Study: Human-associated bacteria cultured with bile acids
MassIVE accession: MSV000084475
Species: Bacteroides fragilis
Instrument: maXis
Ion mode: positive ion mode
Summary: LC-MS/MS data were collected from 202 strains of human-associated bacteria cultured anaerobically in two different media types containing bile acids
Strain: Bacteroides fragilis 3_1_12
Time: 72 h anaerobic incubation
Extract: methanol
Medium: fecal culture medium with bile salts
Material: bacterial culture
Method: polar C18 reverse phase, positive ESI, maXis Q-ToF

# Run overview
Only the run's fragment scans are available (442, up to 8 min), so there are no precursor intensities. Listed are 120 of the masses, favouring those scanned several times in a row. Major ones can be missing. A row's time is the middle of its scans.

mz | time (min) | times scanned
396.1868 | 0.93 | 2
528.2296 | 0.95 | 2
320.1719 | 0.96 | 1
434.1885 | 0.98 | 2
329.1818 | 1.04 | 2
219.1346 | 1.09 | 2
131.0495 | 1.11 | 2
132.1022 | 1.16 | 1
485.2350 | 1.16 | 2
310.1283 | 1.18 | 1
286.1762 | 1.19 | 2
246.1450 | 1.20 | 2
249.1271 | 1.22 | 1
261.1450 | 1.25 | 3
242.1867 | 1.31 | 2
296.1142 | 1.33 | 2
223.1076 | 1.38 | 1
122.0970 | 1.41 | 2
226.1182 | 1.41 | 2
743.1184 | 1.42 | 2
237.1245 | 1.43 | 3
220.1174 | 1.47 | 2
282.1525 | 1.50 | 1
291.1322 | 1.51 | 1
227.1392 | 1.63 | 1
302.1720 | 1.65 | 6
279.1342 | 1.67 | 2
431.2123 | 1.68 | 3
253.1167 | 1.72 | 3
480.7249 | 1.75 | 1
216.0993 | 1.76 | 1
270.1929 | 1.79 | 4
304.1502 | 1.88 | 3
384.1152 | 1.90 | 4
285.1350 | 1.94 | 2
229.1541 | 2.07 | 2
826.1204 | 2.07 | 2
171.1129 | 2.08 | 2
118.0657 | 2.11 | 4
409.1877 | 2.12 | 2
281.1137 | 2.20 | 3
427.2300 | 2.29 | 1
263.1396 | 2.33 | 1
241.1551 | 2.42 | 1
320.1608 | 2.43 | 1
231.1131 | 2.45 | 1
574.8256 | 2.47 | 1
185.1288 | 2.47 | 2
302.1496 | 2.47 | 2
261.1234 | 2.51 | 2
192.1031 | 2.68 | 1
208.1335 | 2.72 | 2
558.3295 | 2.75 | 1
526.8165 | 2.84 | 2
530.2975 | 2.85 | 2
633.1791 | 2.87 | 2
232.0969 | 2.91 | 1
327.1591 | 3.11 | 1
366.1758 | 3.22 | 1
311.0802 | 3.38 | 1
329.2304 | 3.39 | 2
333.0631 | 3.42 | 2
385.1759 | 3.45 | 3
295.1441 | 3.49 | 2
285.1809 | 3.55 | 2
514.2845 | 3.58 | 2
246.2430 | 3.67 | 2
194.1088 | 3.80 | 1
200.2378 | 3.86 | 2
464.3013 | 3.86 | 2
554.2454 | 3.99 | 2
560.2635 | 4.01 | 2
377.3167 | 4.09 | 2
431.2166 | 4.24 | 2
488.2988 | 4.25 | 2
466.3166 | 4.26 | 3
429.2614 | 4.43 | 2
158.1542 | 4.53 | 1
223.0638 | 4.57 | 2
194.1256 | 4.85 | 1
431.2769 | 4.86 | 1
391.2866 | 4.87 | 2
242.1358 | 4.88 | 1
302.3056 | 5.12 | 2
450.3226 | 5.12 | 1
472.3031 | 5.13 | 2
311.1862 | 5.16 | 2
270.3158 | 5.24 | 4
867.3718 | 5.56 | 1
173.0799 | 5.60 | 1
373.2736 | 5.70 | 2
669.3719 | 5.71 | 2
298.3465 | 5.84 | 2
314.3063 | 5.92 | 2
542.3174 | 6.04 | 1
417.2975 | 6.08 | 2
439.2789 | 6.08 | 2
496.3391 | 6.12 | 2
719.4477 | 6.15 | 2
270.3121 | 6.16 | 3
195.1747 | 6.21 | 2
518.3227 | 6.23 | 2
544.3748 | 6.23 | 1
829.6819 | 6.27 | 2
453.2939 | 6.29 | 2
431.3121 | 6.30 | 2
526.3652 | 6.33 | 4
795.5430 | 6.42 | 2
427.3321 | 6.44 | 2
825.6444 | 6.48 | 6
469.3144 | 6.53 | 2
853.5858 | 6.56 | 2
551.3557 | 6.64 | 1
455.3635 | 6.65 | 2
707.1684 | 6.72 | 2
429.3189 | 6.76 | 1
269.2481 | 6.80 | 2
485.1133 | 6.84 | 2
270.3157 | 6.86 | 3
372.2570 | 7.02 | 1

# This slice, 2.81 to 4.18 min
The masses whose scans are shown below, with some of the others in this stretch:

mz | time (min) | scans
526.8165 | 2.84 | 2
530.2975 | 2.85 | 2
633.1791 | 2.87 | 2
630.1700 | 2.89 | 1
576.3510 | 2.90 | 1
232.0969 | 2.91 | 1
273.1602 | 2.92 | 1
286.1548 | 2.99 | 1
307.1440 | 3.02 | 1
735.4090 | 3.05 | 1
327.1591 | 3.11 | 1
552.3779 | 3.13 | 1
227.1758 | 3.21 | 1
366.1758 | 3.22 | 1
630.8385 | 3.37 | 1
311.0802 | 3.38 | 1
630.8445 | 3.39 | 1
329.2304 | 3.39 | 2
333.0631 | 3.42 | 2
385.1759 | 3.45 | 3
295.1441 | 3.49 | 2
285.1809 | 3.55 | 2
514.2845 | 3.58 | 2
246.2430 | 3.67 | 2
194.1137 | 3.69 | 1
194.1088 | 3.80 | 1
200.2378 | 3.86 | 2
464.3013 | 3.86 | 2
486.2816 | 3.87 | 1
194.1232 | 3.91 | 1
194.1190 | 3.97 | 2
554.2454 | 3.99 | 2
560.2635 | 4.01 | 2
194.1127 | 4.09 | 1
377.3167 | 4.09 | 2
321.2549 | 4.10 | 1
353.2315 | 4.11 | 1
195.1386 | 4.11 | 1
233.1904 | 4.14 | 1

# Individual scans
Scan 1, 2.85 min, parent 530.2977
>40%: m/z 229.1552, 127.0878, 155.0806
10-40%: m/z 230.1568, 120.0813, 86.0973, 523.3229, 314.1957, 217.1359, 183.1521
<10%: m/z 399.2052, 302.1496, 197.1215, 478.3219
Tentative composition C27H40N5O6+.
Assigned peaks:
- 86.0973 = C5H12N+
- 120.0813 = C8H10N+
- 155.0806 = C7H11N2O2+
- 229.1552 = C11H21N2O3+
- 302.1496 = C16H20N3O3+
Ranked candidates for C27H39N5O6 [M+H]+:
- CCC(C)C(NC(=O)C1CCCN1C(=O)C(Cc1ccccc1)NC(=O)C1CCCN1C(=O)CN)C(=O)O: 0.09
- CC(C)CC(NC(=O)C1CCCN1C(=O)C(Cc1ccccc1)NC(=O)C1CCCN1C(=O)CN)C(=O)O: 0.07
- not listed: 0.84

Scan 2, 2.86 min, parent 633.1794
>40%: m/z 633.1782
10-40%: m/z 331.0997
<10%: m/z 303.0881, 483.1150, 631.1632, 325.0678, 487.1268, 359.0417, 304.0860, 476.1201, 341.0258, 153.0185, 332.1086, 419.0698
Likely Hesperidin, COc1ccc(C2CC(=O)c3c(O)cc(OC4OC(COC5OC(C)C(O)C(O)C5O)C(O)C(O)C4O)cc3O2)cc1O or a close isomer (C28H34O15, [M+Na]+). Likely class: Flavonoids.
Assigned peaks:
- 153.0185 = C7H5O4+
- 325.0678 = C16H14NaO6+
- 331.0997 = C12H20NaO9+
- 341.0258 = C15H10NaO8+
- 483.1150 = C21H23O13+
- 633.1782 = C28H34NaO15+ (precursor)
Ranked candidates for C28H34O15 [M+Na]+:
- Hesperidin, COc1ccc(C2CC(=O)c3c(O)cc(OC4OC(COC5OC(C)C(O)C(O)C5O)C(O)C(O)C4O)cc3O2)cc1O: 0.29
- Neohesperidin, COc1ccc(C2CC(=O)c3c(O)cc(OC4OC(CO)C(O)C(O)C4OC4OC(C)C(O)C(O)C4O)cc3O2)cc1O: 0.10
- COc1cc(C2CC(=O)c3c(O)cc(OC4OC(CO)C(O)C(O)C4OC4OC(C)C(O)C(O)C4O)cc3O2)ccc1O: 0.04
- not listed: 0.57

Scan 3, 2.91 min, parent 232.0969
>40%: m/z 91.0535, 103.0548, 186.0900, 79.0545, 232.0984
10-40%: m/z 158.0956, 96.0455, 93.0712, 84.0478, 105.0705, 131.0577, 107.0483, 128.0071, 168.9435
The ion is C13H14NO3+.
Assigned peaks:
- 79.0545 = C6H7+
- 91.0535 = C7H7+
- 103.0548 = C8H7+
- 105.0705 = C8H9+
- 107.0483 = C7H7O+
- 158.0956 = C11H12N+ loss of C2H2O3
- 232.0984 = C13H14NO3+ (precursor)

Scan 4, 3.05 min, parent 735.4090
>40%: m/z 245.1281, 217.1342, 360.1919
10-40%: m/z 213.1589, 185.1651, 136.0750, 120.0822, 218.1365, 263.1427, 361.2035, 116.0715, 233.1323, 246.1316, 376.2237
C39H55N6O8+; most likely C39H54N6O8 as [M+H]+. No structure assigned. Likely class: Polypeptides.
Assigned peaks:
- 116.0715 = C5H10NO2+
- 136.0750 = C8H10NO+
- 185.1651 = C10H21N2O+
- 213.1589 = C11H21N2O2+
- 217.1342 = C13H17N2O+
- 233.1323 = C18H17+
- 245.1281 = C14H17N2O2+
- 263.1427 = C19H19O+
- 360.1919 = C19H26N3O4+
- 376.2237 = C20H30N3O4+
Ranked candidates for C39H54N6O8 [M+H]+:
- CC(C)CC(N)C(=O)NC(C(=O)NC(Cc1ccc(O)cc1)C(=O)N1CCCC1C(=O)NC(Cc1ccccc1)C(=O)N1CCCC1C(=O)O)C(C)C: 0.51
- not listed: 0.49

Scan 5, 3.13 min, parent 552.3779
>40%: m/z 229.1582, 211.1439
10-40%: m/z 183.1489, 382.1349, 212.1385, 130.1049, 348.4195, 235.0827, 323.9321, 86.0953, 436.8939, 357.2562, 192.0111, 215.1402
Tentative composition C28H50N5O6+. A better scan would help confirm this.
Assigned peaks:
- 183.1489 = C10H19N2O+
- 211.1439 = C11H19N2O2+
- 212.1385 = C10H18N3O2+
- 215.1402 = C10H19N2O3+
- 229.1582 = C16H21O+
- 235.0827 = C10H11N4O3+

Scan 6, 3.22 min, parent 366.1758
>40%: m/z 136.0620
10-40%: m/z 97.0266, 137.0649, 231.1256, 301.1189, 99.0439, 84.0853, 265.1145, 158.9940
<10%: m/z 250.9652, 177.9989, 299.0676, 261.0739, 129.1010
Tentative composition C16H24N5O5+. A better scan would help confirm this.
Assigned peaks:
- 97.0266 = C3H3N3O+•
- 99.0439 = C5H7O2+
- 136.0620 = C5H6N5+
- 231.1256 = C14H17NO2+•

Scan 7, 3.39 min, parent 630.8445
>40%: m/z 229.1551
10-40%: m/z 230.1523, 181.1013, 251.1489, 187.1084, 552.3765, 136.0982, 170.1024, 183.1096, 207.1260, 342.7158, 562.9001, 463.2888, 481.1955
Unknown.

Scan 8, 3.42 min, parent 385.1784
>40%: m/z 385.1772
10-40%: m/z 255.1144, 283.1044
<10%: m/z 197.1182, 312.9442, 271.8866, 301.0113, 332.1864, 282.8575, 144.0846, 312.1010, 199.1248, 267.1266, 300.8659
Tentative composition C21H25N2O5+. A better scan would help confirm this.

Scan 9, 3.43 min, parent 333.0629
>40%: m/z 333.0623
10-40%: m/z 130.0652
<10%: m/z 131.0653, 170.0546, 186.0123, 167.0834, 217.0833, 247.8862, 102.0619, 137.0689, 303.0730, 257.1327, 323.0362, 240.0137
Likely Sulfadimethoxine, COc1cc(NS(=O)(=O)c2ccc(N)cc2)nc(OC)n1 or a close isomer (C12H14N4O4S, [M+Na]+). Likely class: Benzene and substituted derivatives. This ion alone may not settle the call.
Assigned peaks:
- 130.0652 = C9H8N+
- 137.0689 = C5H10N2NaO+
- 333.0623 = C12H14N4NaO4S+ (precursor)

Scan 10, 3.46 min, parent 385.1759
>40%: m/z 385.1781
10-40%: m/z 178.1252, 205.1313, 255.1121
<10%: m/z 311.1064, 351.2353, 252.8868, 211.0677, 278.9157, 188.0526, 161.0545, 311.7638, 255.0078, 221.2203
C21H25N2O5+; most likely C21H24N2O5 as [M+H]+. No structure assigned.

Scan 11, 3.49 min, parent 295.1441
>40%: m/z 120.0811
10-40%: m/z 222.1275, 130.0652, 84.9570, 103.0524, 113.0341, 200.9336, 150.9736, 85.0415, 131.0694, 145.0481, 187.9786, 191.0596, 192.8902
C18H19N2O2+; most likely C18H18N2O2 as [M+H]+. No structure assigned.
Assigned peaks:
- 113.0341 = C4H5N2O2+
- 120.0811 = C8H10N+
- 130.0652 = C9H8N+
- 191.0596 = C13H7N2+
- 222.1275 = C16H16N+ loss of C2H3NO2

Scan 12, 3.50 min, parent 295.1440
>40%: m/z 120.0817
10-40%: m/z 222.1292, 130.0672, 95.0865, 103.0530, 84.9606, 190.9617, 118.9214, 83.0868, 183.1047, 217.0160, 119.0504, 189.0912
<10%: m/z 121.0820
Tentative composition C18H19N2O2+.

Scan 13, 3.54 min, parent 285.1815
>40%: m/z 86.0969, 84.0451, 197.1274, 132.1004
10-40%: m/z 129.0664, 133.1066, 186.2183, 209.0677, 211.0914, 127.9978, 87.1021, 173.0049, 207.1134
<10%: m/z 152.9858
Tentative composition C14H25N2O4+. Likely class: Carboxylic acids and derivatives.
Assigned peaks:
- 84.0451 = C4H6NO+
- 86.0969 = C5H12N+
- 127.9978 = C4H2NO4+
- 129.0664 = C5H9N2O2+
- 197.1274 = C10H17N2O2+ loss of C4H8O2
- 207.1134 = C11H15N2O2+

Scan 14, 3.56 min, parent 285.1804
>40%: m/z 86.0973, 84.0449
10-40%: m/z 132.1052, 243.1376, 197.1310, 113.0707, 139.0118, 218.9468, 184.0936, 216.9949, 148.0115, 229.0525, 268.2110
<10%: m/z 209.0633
Tentative composition C14H25N2O4+. Likely class: Carboxylic acids and derivatives.
Assigned peaks:
- 84.0449 = C4H6NO+
- 86.0973 = C5H12N+
- 113.0707 = C5H9N2O+

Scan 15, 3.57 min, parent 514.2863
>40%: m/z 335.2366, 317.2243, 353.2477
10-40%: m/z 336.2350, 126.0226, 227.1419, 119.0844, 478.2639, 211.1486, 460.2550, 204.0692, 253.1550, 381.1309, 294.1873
Tentative composition C26H44NO7S+. Likely class: Steroids and steroid derivatives.
Assigned peaks:
- 126.0226 = C2H8NO3S+
- 204.0692 = C8H14NO3S+
- 211.1486 = C16H19+
- 227.1419 = C16H19O+
- 294.1873 = C17H28NOS+
- 335.2366 = C24H31O+
- 336.2350 = C20H34NOS+
- 353.2477 = C24H33O2+
- 478.2639 = C26H40NO5S+ loss of 2 H2O

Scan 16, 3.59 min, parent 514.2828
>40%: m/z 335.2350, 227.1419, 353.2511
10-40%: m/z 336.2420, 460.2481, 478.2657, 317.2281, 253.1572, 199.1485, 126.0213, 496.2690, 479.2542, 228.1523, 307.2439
C26H44NO7S+; most likely C26H43NO7S as [M+H]+. No structure assigned. Likely class: Steroids and steroid derivatives.
Assigned peaks:
- 126.0213 = C2H8NO3S+
- 199.1485 = C15H19+
- 227.1419 = C16H19O+
- 253.1572 = C18H21O+
- 307.2439 = C20H35S+
- 335.2350 = C24H31O+
- 353.2511 = C21H37O2S+
- 460.2481 = C23H40O7S+•
Ranked candidates for C26H43NO7S [M+H]+:
- 7-oxo-taurodeoxycholate, CC(CCC(=O)NCCS(=O)(=O)O)C1CCC2C3C(=O)CC4CC(O)CCC4(C)C3CC(O)C12C: 0.49
- CC(CCC(=O)NCCS(=O)(=O)O)C1CCC23C4C(CC(O)C12C)C1(C)CCC(O)CC1CC43O: 0.03
- not listed: 0.48

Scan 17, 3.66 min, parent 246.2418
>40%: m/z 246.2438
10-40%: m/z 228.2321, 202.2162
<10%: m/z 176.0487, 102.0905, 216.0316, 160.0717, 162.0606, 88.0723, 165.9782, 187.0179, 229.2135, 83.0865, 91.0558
Tentative composition C14H32NO2+.

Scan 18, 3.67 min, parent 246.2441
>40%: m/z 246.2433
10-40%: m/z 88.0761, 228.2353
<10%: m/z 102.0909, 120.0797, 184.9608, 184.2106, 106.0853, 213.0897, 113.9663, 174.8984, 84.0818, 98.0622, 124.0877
The ion is C14H32NO2+. A better scan would help confirm this.

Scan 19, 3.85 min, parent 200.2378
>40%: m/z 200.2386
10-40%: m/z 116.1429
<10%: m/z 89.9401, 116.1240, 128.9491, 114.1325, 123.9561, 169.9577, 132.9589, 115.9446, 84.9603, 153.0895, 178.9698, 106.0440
Tentative composition C13H30N+.

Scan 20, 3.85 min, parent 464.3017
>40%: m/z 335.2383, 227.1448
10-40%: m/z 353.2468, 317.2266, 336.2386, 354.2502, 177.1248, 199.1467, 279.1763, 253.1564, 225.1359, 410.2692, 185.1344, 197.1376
The ion is C26H42NO6+.

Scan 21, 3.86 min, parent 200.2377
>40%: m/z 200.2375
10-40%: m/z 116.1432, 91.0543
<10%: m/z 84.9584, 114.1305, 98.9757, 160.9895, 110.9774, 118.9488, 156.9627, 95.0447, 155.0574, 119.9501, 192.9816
The ion is C13H30N+.

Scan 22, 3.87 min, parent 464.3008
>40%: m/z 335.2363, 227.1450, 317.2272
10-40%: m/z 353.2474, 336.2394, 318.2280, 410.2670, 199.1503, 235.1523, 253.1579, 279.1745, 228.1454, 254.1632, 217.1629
C26H42NO6+; most likely C26H41NO6 as [M+H]+. No structure assigned. Likely class: Steroids and steroid derivatives. A better scan would help confirm this.
Assigned peaks:
- 253.1579 = C18H21O+
- 317.2272 = C24H29+
- 335.2363 = C24H31O+
- 353.2474 = C24H33O2+
- 410.2670 = C26H36NO3+ loss of 3 H2O
Ranked candidates for C26H41NO6 [M+H]+:
- 7-oxo-glycodeoxycholate, CC(CCC(=O)NCC(=O)O)C1CCC2C3C(=O)CC4CC(O)CCC4(C)C3CC(O)C12C: 0.21
- CC(CCC(=O)NCC(=O)O)C1CCC2C3C(O)CC4CC(=O)CCC4(C)C3CC(O)C12C (in silico): 0.05
- not listed: 0.74

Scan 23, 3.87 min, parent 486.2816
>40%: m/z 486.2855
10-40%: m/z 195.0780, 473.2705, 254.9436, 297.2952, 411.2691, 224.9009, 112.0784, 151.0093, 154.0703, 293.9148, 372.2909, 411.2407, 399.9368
Elutes with scan 22, and the two masses fit one molecule, C26H41NO6, as [M+H]+ there and [M+Na]+ here. So this ion is probably C26H41NNaO6+.

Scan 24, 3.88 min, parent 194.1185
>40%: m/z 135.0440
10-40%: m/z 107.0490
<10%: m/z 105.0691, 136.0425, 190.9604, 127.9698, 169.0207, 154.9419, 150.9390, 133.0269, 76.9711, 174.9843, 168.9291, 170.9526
The ion is C11H16NO2+. A better scan would help confirm this.
Assigned peaks:
- 105.0691 = C8H9+ loss of C3H7NO2
- 107.0490 = C7H7O+ loss of C4H9NO
- 135.0440 = C8H7O2+ loss of C3H9N
Ranked candidates for C11H16NO2 [M]+:
- (4-carboxyphenyl)methyl-trimethylazanium, C[N+](C)(C)Cc1ccc(C(=O)O)cc1: 0.24
- not listed: 0.76

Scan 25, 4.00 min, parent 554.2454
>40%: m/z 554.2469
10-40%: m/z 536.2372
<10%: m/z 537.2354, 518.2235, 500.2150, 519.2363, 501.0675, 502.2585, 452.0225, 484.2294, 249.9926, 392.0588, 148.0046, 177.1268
Neutral losses: 2 H2O to 518.2235, 3 H2O to 500.2150.

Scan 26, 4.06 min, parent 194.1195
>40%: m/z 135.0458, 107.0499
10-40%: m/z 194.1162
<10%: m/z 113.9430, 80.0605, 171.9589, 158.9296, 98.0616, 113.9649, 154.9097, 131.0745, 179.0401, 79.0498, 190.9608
Neutral losses: C3H9N to 135.0458. Small ions: 107.0499 C7H7O+.

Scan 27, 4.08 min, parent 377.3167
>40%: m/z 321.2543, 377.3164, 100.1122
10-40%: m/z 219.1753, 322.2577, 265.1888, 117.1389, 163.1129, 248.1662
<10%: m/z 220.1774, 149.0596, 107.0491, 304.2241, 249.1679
The ion is C23H41N2O2+. A better scan would help confirm this.
Assigned peaks:
- 100.1122 = C6H14N+
- 107.0491 = C7H7O+
- 117.1389 = C6H17N2+
- 149.0596 = C9H9O2+
- 219.1753 = C15H23O+
- 321.2543 = C19H33N2O2+ loss of C4H8
- 377.3164 = C23H41N2O2+ (precursor)
Ranked candidates for C23H40N2O2 [M+H]+:
- CC(C)(C)c1cc(CCC(=O)NCCCCCCN)cc(C(C)(C)C)c1O: 0.17
- CCCCCC(N)NC(=O)CCc1cc(C(C)(C)C)c(O)c(C(C)(C)C)c1: 0.03
- not listed: 0.80

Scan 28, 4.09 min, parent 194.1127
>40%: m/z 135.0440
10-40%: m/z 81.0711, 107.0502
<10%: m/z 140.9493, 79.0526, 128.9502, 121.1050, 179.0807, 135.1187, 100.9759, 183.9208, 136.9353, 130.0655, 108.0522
Unknown.

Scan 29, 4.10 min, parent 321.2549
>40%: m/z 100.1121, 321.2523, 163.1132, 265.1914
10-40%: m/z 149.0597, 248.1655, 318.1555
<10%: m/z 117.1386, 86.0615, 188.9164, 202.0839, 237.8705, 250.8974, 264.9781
Best structure, with high confidence: Camylofin, CCN(CC)CCNC(C(=O)OCCC(C)C)c1ccccc1 (C19H32N2O2, [M+H]+). Likely class: Carboxylic acids and derivatives.
Assigned peaks:
- 100.1121 = C6H14N+
- 117.1386 = C6H17N2+
- 149.0597 = C9H9O2+
- 248.1655 = C15H22NO2+ loss of C4H11N
- 265.1914 = C15H25N2O2+ loss of C4H8
- 321.2523 = C19H33N2O2+ (precursor)
Ranked candidates for C19H32N2O2 [M+H]+:
- Camylofin, CCN(CC)CCNC(C(=O)OCCC(C)C)c1ccccc1: 1.00
- not listed: 0.00

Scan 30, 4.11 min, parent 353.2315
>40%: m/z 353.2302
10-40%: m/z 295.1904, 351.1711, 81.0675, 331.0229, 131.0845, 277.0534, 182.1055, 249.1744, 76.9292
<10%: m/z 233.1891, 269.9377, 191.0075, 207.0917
Tentative composition C20H33O5+.

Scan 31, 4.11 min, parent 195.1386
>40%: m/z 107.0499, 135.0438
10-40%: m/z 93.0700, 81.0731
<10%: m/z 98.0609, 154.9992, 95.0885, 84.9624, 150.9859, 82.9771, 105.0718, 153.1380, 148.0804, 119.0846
C12H19O2+; most likely C12H18O2 as [M+H]+. No structure assigned. A better scan would help confirm this.
Assigned peaks:
- 93.0700 = C7H9+
- 107.0499 = C7H7O+ loss of C5H12O
- 119.0846 = C9H11+ loss of C3H8O2
Ranked candidates for C12H18O2 [M+H]+:
- Sedanolide, CCCCC1OC(=O)C2=CCCCC21: 0.31
- C=C(C)C1CC=C(C)C(OC(C)=O)C1: 0.20
- [(Z)-dec-7-en-5-ynyl] acetate, CCC=CC#CCCCCOC(C)=O (in silico): 0.04
- not listed: 0.45

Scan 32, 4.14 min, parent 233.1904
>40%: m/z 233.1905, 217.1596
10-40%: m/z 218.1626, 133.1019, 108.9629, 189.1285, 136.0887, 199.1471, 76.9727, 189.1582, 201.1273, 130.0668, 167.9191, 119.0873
The ion is C16H25O+.

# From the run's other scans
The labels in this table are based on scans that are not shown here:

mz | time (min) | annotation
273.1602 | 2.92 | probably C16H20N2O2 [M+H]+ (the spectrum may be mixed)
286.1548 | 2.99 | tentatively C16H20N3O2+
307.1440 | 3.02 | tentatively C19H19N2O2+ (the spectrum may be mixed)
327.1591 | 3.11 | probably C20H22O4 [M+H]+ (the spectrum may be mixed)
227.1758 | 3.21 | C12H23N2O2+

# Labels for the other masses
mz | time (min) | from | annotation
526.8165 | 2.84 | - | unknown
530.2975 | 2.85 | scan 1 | tentatively C27H40N5O6+
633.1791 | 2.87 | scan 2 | likely Hesperidin or an isomer, C28H34O15 [M+Na]+
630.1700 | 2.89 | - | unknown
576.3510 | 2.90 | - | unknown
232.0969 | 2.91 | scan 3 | C13H14NO3+
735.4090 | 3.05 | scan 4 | probably C39H54N6O8 [M+H]+
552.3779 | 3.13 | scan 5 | tentatively C28H50N5O6+
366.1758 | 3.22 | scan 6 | tentatively C16H24N5O5+
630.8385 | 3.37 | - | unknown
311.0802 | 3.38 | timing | probably [M+H]+ of the molecule that gives 333.0631 (likely Sulfadimethoxine or an isomer), often an added standard
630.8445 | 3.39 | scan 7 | unknown
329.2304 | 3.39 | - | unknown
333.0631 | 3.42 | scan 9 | likely Sulfadimethoxine or an isomer, C12H14N4O4S [M+Na]+, often an added standard
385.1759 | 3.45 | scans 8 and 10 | probably C21H24N2O5 [M+H]+
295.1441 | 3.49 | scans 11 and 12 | probably C18H18N2O2 [M+H]+
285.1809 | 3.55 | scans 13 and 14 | tentatively C14H25N2O4+
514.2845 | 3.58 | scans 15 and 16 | probably C26H43NO7S [M+H]+
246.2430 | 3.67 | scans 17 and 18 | tentatively C14H32NO2+
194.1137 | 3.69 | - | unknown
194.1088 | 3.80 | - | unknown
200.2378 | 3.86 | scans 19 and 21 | tentatively C13H30N+
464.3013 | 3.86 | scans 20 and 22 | probably C26H41NO6 [M+H]+
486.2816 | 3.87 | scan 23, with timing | probably [M+Na]+ of the molecule that gives 464.3013 (C26H41NO6)
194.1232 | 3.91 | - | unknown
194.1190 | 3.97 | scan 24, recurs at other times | probably C11H16NO2+ (perhaps background, or a peak's tail)
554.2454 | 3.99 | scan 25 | unknown
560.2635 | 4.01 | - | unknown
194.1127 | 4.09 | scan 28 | unknown
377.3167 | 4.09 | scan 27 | probably C23H41N2O2+
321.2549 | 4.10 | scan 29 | Camylofin, C19H32N2O2 [M+H]+
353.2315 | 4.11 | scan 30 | tentatively C20H33O5+
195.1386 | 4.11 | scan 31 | probably C12H18O2 [M+H]+
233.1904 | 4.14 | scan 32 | probably C16H25O+

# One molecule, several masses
- At 3.42 min, 2 masses probably come from one molecule, likely Sulfadimethoxine or an isomer (C12H14N4O4S), often an added standard: 333.0631 [M+Na]+ and 311.0802 [M+H]+.
- At 3.86 min, 2 masses probably come from one molecule, C26H41NO6: 464.3013 [M+H]+ and 486.2816 [M+Na]+.